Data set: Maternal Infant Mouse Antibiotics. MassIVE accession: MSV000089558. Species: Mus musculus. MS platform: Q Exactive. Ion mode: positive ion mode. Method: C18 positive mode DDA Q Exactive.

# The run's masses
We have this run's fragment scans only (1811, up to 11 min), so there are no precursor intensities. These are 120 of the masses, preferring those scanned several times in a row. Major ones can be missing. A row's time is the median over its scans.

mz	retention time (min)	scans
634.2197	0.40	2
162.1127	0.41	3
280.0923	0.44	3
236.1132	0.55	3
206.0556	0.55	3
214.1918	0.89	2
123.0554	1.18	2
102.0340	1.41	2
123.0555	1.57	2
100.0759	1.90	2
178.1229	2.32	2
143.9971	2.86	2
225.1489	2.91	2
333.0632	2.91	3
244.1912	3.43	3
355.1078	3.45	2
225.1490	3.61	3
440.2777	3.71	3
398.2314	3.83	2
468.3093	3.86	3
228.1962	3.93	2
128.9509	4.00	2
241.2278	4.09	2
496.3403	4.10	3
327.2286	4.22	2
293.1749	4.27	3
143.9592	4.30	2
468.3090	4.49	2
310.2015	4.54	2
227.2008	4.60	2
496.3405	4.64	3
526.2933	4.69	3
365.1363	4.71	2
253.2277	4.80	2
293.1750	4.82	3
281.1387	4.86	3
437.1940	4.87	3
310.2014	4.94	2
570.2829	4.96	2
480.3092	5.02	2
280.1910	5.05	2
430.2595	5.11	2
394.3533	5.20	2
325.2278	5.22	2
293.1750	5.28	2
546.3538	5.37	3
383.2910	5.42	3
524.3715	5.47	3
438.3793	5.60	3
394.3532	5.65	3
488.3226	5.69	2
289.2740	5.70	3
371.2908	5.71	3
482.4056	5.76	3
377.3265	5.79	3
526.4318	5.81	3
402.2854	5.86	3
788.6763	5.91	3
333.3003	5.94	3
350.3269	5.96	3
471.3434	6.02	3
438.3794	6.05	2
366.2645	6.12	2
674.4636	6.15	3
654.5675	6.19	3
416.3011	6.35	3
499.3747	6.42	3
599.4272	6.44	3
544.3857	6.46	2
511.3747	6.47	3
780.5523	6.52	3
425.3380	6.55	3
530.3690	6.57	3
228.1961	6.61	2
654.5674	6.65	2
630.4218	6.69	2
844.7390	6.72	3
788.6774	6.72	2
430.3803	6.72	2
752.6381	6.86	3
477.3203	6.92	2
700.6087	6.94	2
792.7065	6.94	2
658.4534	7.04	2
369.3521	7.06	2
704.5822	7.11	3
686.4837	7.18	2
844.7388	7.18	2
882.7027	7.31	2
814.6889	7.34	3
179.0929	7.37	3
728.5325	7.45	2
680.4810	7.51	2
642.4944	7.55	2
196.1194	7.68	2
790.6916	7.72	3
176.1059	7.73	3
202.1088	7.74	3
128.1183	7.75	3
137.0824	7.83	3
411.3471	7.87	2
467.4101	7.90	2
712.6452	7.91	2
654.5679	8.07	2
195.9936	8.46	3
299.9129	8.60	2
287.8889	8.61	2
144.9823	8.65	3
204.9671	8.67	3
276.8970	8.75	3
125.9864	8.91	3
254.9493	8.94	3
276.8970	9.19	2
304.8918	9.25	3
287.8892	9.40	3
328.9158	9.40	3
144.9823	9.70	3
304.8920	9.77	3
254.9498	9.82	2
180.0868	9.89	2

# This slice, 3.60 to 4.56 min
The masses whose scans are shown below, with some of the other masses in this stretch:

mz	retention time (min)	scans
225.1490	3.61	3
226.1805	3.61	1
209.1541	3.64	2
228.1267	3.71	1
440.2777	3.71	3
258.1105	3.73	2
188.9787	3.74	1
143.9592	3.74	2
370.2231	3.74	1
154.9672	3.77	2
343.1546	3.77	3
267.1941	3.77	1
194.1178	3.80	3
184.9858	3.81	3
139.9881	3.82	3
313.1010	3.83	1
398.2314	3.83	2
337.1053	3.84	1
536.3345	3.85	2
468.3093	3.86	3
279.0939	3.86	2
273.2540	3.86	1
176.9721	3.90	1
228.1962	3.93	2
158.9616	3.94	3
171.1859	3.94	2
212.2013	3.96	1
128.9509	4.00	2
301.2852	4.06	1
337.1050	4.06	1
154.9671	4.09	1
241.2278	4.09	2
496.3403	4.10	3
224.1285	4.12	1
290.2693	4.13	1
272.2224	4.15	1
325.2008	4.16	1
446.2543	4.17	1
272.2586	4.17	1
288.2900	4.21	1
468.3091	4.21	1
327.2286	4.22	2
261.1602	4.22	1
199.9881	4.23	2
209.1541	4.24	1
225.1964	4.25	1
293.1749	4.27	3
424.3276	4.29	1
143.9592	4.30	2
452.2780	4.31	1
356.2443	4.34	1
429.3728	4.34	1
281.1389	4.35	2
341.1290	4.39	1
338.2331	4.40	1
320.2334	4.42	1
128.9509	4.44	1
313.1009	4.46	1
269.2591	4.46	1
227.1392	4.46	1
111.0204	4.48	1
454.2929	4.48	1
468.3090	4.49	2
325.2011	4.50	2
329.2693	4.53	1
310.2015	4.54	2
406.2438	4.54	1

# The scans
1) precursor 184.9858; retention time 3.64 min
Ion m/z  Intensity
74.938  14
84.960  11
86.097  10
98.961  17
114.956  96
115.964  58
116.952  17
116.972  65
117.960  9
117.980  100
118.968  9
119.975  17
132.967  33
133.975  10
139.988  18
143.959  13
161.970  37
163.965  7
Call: Likely inorganic or metal-containing ion. Estimated probability 0.80.

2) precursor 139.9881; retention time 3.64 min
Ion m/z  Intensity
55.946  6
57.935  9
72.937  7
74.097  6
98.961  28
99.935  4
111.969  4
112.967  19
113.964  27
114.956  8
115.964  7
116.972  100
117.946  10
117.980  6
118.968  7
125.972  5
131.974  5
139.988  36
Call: Likely inorganic or metal-containing ion. Estimated probability 0.80.

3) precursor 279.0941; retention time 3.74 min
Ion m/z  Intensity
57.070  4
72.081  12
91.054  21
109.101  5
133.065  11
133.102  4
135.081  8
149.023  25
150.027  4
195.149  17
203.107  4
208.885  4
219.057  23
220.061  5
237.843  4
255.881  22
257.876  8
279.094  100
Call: Small ions: 91.054 C7H7+, 72.081 C4H10N+, 57.070 C4H9+. Possible markers: 91.054 (benzyl or tropylium).

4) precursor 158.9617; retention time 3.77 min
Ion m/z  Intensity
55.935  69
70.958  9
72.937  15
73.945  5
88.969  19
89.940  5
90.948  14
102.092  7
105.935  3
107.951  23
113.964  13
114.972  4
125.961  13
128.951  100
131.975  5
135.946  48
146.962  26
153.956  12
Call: Likely salt cluster ion. Estimated probability 0.80.

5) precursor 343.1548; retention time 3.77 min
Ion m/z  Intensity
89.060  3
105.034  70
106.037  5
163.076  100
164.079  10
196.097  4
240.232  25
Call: Tentatively Di(propylene glycol) dibenzoate, CC(COCC(C)OC(=O)c1ccccc1)OC(=O)c1ccccc1 (C20H22O5, [M+H]+). Estimated probability 0.59.
Candidates for C20H22O5 [M+H]+, with the chance of each:
  Di(propylene glycol) dibenzoate, CC(COCC(C)OC(=O)c1ccccc1)OC(=O)c1ccccc1, p=0.59
  2-(2-benzoyloxypropoxy)propyl benzoate, CC(COC(=O)c1ccccc1)OCC(C)OC(=O)c1ccccc1, p=0.11
  3-(3-benzoyloxypropoxy)propyl benzoate, O=C(OCCCOCCCOC(=O)c1ccccc1)c1ccccc1, p=0.10
  2-(1-benzoyloxypropan-2-yloxy)propyl benzoate, CC(COC(=O)c1ccccc1)OC(C)COC(=O)c1ccccc1, p=0.09
  not listed, p=0.11
Fragment ions:
  m/z 105.034 C7H5O+
  m/z 163.076 C10H11O2+

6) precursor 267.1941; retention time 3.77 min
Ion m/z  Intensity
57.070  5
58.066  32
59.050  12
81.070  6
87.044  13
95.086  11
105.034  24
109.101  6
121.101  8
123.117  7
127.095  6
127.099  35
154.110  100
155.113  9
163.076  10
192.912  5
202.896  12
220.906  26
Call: Small ions: 123.117 C9H15+, 121.101 C9H13+, 109.101 C8H13+, 95.086 C7H11+, 87.044 C4H7O2+, 81.070 C6H9+, 59.050 C3H7O+, 58.066 C3H8N+.

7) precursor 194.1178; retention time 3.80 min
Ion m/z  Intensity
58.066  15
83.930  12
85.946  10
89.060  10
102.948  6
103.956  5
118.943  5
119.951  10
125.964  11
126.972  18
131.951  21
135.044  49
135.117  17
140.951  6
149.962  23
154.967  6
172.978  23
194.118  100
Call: Tentative composition C11H16NO2+. This scan alone may not settle the call.

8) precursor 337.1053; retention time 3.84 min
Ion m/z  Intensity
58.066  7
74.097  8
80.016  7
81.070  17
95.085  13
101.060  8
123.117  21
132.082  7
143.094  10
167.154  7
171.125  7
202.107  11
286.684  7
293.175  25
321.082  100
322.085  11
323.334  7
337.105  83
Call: Tentative composition C18H18NaO5+. This scan alone may not settle the call.

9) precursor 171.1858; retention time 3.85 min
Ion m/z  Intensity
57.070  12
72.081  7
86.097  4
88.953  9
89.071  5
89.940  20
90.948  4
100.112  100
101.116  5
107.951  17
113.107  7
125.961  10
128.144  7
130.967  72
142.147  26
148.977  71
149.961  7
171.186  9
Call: Ion C10H23N2+, likely [M+H]+ of C10H22N2; structure open. Much of the strong signal is not assigned to this ion.

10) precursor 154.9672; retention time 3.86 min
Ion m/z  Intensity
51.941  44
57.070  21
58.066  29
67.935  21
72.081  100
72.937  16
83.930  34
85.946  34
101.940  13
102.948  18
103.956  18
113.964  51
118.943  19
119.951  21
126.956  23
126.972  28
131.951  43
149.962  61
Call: Likely inorganic or metal-containing ion. Estimated probability 0.80.

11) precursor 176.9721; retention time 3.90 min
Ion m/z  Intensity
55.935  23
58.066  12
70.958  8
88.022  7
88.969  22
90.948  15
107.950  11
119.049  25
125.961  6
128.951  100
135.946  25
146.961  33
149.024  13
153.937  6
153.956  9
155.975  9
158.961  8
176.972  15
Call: Likely inorganic or metal-containing ion. Estimated probability 0.80.

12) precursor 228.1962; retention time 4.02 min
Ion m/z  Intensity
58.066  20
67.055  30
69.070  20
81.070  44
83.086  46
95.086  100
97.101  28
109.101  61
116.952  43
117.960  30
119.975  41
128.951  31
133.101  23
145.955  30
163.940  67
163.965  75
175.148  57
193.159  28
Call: Tentatively 1-(heptan-2-ylamino)cyclopentane-1-carboxylic acid, CCCCCC(C)NC1(C(=O)O)CCCC1 or a related isomer (C13H25NO2, [M+H]+). Estimated probability 0.58.
Candidates for C13H25NO2 [M+H]+, with the chance of each:
  1-(heptan-2-ylamino)cyclopentane-1-carboxylic acid, CCCCCC(C)NC1(C(=O)O)CCCC1, p=0.45
  not listed, p=0.55
Fragment ions:
  m/z 58.066 C3H8N+
  m/z 67.055 C5H7+
  m/z 69.070 C5H9+
  m/z 81.070 C6H9+
  m/z 83.086 C6H11+
  m/z 95.086 C7H11+
  m/z 97.101 C7H13+
  m/z 109.101 C8H13+
  m/z 133.101 C10H13+
  m/z 175.148 C13H19+ (2 H2O + NH3 lost)
  m/z 193.159 C13H21O+ (H2O + NH3 lost)

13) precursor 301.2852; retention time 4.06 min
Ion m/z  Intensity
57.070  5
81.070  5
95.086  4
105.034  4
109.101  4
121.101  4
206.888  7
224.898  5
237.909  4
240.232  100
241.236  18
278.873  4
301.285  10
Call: Likely lauramidopropyl dimethylamine oxide, CCCCCCCCCCCC(=O)NCCC[N+](C)(C)[O-] or a close isomer (C17H36N2O2, [M+H]+). Estimated probability 0.72.
Fragment ions:
  m/z 57.070 C4H9+
  m/z 81.070 C6H9+
  m/z 95.086 C7H11+
  m/z 109.101 C8H13+
  m/z 240.232 C15H30NO+ (C2H7NO lost)
  m/z 301.285 precursor

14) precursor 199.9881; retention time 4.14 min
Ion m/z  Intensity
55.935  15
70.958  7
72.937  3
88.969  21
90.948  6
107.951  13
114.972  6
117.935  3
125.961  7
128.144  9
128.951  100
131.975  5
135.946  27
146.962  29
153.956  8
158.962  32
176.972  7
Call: Likely inorganic or metal-containing ion. Estimated probability 0.80.

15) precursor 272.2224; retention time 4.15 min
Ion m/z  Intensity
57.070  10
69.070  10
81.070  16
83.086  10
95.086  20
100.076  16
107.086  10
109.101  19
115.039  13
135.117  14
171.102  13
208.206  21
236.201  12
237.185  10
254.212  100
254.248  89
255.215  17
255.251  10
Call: Tentatively Gly-C13:0, CCCCCCCCCCCCC(=O)NCC(=O)O or a related isomer (C15H29NO3, [M+H]+). Estimated probability 0.52.
Fragment ions:
  m/z 57.070 C4H9+
  m/z 69.070 C5H9+
  m/z 81.070 C6H9+
  m/z 83.086 C6H11+
  m/z 95.086 C7H11+
  m/z 100.076 C5H10NO+
  m/z 107.086 C8H11+
  m/z 109.101 C8H13+
  m/z 115.039 C5H7O3+
  m/z 135.117 C10H15+
  m/z 171.102 C9H15O3+
  m/z 208.206 C14H26N+ (CH2O2 + H2O lost)
  m/z 236.201 C15H26NO+ (2 H2O lost)
  m/z 237.185 C15H25O2+ (H2O + NH3 lost)
  m/z 254.212 C15H28NO2+ (H2O lost)

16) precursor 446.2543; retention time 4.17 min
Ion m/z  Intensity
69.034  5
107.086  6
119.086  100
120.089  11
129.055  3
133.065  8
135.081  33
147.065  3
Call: Ion C25H36NO6+, likely [M+NH4]+ of C25H32O6; structure open. Estimated probability 0.88.
Candidates for C25H32O6 [M+NH4]+, with the chance of each:
  Cc1ccc(C2OC(C(O)CO)C3OC(c4ccc(C)c(C)c4)OC(C)C3O2)cc1C, p=0.13
  Cc1ccc(C2OC3COC(c4ccc(C(C)C)cc4)OC3C(C(O)CO)O2)cc1C, p=0.09
  Cc1ccc(C2OCC3OC(c4ccc(C(C)C)cc4)OC(C(O)CO)C3O2)cc1C, p=0.05
  not listed, p=0.73
Fragment ions:
  m/z 69.034 C4H5O+
  m/z 107.086 C8H11+
  m/z 119.086 C9H11+
  m/z 133.065 C9H9O+
  m/z 135.081 C9H11O+

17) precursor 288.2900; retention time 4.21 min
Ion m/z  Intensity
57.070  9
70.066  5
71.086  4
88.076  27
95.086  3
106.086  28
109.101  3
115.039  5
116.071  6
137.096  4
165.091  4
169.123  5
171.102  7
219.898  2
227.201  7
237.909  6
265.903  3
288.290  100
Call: Composition C17H38NO2+; not identified further. Estimated probability 0.99.
Candidates for C17H34O2 [M+NH4]+, with the chance of each:
  Methyl hexadecanoate, CCCCCCCCCCCCCCCC(=O)OC, p=0.26
  FA 17:0, CCCCCCCCCCCCCCCCC(=O)O, p=0.17
  not listed, p=0.57
Fragment ions:
  m/z 57.070 C4H9+
  m/z 70.066 C4H8N+
  m/z 71.086 C5H11+
  m/z 88.076 C4H10NO+
  m/z 95.086 C7H11+
  m/z 106.086 C4H12NO2+
  m/z 109.101 C8H13+
  m/z 288.290 precursor

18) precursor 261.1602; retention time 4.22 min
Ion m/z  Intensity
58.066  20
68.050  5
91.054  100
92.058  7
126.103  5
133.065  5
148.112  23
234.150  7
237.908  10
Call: Ion C15H21N2O2+, likely [M+H]+ of C15H20N2O2; structure open. Estimated probability 0.71.
Fragment ions:
  m/z 58.066 C3H8N+
  m/z 68.050 C4H6N+
  m/z 91.054 C7H7+
  m/z 133.065 C9H9O+
  m/z 148.112 C10H14N+
  m/z 234.150 C14H20NO2+ (HCN lost)

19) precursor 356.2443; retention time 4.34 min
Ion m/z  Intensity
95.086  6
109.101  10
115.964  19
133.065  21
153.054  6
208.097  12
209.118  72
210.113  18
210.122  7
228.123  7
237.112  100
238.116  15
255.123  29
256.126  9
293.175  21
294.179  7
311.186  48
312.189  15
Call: Neutral losses: C2H7N to 311.186. Small ions: 109.101 C8H13+, 95.086 C7H11+. Tentative formulas, best first: C19H34NO5+ 0.14.

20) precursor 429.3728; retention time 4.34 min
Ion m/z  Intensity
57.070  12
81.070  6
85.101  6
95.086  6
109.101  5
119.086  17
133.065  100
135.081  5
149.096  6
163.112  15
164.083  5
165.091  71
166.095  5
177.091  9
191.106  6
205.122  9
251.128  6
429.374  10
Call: Ion C29H49O2+, likely [M+H]+ of C29H48O2; structure open. Estimated probability 0.77.
Fragment ions:
  m/z 57.070 C4H9+
  m/z 81.070 C6H9+
  m/z 85.101 C6H13+
  m/z 95.086 C7H11+
  m/z 109.101 C8H13+
  m/z 119.086 C9H11+
  m/z 133.065 C9H9O+
  m/z 135.081 C9H11O+
  m/z 149.096 C10H13O+
  m/z 163.112 C11H15O+
  m/z 165.091 C10H13O2+
  m/z 177.091 C11H13O2+
  m/z 191.106 C12H15O2+
  m/z 205.122 C13H17O2+
  m/z 429.374 precursor

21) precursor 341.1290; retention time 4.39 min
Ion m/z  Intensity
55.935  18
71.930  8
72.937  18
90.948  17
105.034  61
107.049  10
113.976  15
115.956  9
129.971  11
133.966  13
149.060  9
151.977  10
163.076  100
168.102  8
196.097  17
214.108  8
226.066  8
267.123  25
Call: Probably not a sample metabolite as such: iron adduct ion, FeC15H27NO4+. Estimated probability 0.68.

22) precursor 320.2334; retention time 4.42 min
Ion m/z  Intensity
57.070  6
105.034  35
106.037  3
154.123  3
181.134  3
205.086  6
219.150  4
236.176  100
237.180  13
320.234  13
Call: Tentative formulas, best first: C18H30N3O2+ 0.29. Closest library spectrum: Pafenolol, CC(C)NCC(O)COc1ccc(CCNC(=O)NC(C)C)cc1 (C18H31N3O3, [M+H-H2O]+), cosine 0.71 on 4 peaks; too weak to name it.

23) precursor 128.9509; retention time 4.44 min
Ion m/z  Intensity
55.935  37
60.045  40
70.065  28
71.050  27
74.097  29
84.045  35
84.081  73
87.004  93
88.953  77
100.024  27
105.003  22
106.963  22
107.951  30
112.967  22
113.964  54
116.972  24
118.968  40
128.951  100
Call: Unknown.

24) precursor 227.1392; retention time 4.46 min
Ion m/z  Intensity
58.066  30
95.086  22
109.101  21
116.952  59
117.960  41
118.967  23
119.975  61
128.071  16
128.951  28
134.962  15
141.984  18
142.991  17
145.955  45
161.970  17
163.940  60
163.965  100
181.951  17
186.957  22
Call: Tentative composition C11H19N2O3+. This spectrum alone may not be enough to confirm it. Much of the strong signal is not assigned to this ion.

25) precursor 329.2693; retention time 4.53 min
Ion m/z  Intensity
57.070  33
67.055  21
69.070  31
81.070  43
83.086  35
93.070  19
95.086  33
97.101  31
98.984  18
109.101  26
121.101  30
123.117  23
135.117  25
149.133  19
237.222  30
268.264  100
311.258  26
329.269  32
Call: Composition C19H37O4+; not identified further. Estimated probability 1.00.
Fragment ions:
  m/z 57.070 C4H9+
  m/z 67.055 C5H7+
  m/z 69.070 C5H9+
  m/z 81.070 C6H9+
  m/z 83.086 C6H11+
  m/z 93.070 C7H9+
  m/z 95.086 C7H11+
  m/z 97.101 C7H13+
  m/z 109.101 C8H13+
  m/z 121.101 C9H13+
  m/z 123.117 C9H15+
  m/z 135.117 C10H15+
  m/z 149.133 C11H17+
  m/z 237.222 C16H29O+ (C3H8O3 lost)
  m/z 311.258 C19H35O3+ (H2O lost)
  m/z 329.269 precursor

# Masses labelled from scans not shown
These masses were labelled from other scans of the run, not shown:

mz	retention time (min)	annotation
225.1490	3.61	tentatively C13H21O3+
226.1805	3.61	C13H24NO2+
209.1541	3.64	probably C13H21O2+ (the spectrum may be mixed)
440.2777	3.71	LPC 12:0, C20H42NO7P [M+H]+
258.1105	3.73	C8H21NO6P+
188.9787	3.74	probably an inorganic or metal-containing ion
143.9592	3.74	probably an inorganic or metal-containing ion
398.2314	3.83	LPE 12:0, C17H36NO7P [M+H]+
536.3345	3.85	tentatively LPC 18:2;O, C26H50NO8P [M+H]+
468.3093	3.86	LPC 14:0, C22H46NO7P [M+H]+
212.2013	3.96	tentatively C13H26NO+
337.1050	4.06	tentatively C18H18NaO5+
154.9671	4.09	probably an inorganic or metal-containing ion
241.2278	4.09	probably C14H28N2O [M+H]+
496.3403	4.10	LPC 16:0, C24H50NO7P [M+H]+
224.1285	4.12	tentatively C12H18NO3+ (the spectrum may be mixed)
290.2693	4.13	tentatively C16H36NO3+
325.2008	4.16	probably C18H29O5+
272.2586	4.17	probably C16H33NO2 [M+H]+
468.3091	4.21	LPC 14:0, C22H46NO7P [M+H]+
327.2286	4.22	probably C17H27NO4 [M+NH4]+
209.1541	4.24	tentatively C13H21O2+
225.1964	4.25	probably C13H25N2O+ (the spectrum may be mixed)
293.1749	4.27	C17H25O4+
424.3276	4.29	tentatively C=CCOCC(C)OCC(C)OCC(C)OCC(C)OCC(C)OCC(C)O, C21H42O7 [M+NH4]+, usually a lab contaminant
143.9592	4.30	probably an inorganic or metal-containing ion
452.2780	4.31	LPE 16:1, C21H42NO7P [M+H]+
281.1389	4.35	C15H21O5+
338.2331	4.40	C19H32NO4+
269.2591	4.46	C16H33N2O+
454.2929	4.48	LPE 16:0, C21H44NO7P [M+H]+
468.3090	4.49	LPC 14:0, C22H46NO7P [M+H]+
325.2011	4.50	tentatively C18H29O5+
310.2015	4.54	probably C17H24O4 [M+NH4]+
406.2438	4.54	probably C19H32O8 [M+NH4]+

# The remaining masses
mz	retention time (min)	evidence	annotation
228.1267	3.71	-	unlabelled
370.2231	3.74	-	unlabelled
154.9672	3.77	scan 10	probably an inorganic or metal-containing ion
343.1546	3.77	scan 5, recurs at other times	tentatively Di(propylene glycol) dibenzoate, C20H22O5 [M+H]+, usually a lab contaminant (perhaps background, or a peak's tail)
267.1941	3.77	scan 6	unlabelled
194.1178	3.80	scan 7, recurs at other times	tentatively C11H16NO2+ (perhaps background, or a peak's tail)
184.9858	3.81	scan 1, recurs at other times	probably an inorganic or metal-containing ion (perhaps background, or a peak's tail)
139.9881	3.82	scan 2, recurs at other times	probably an inorganic or metal-containing ion (perhaps background, or a peak's tail)
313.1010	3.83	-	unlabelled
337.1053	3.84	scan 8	tentatively C18H18NaO5+
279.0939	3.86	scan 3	unlabelled
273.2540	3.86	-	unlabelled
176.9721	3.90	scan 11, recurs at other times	probably an inorganic or metal-containing ion (perhaps background, or a peak's tail)
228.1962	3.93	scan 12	tentatively 1-(heptan-2-ylamino)cyclopentane-1-carboxylic acid or an isomer, C13H25NO2 [M+H]+
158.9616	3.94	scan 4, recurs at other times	probably a salt cluster ion (perhaps background, or a peak's tail)
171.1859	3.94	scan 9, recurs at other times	probably C10H22N2 [M+H]+ (the spectrum may be mixed) (perhaps background, or a peak's tail)
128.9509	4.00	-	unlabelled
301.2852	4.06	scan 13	likely lauramidopropyl dimethylamine oxide or an isomer, C17H36N2O2 [M+H]+, usually a lab contaminant
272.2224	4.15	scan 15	tentatively Gly-C13:0 or an isomer, C15H29NO3 [M+H]+
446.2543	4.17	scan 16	probably C25H32O6 [M+NH4]+
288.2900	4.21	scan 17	C17H38NO2+
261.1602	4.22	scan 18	probably C15H20N2O2 [M+H]+
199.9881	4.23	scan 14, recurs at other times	probably an inorganic or metal-containing ion (perhaps background, or a peak's tail)
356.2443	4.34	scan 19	unlabelled
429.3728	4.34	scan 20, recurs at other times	probably C29H48O2 [M+H]+ (perhaps background, or a peak's tail)
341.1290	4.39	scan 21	probably an iron adduct ion
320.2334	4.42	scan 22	unlabelled
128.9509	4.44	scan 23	unlabelled
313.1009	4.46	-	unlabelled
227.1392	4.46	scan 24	tentatively C11H19N2O3+ (the spectrum may be mixed)
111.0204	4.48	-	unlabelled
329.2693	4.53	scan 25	C19H37O4+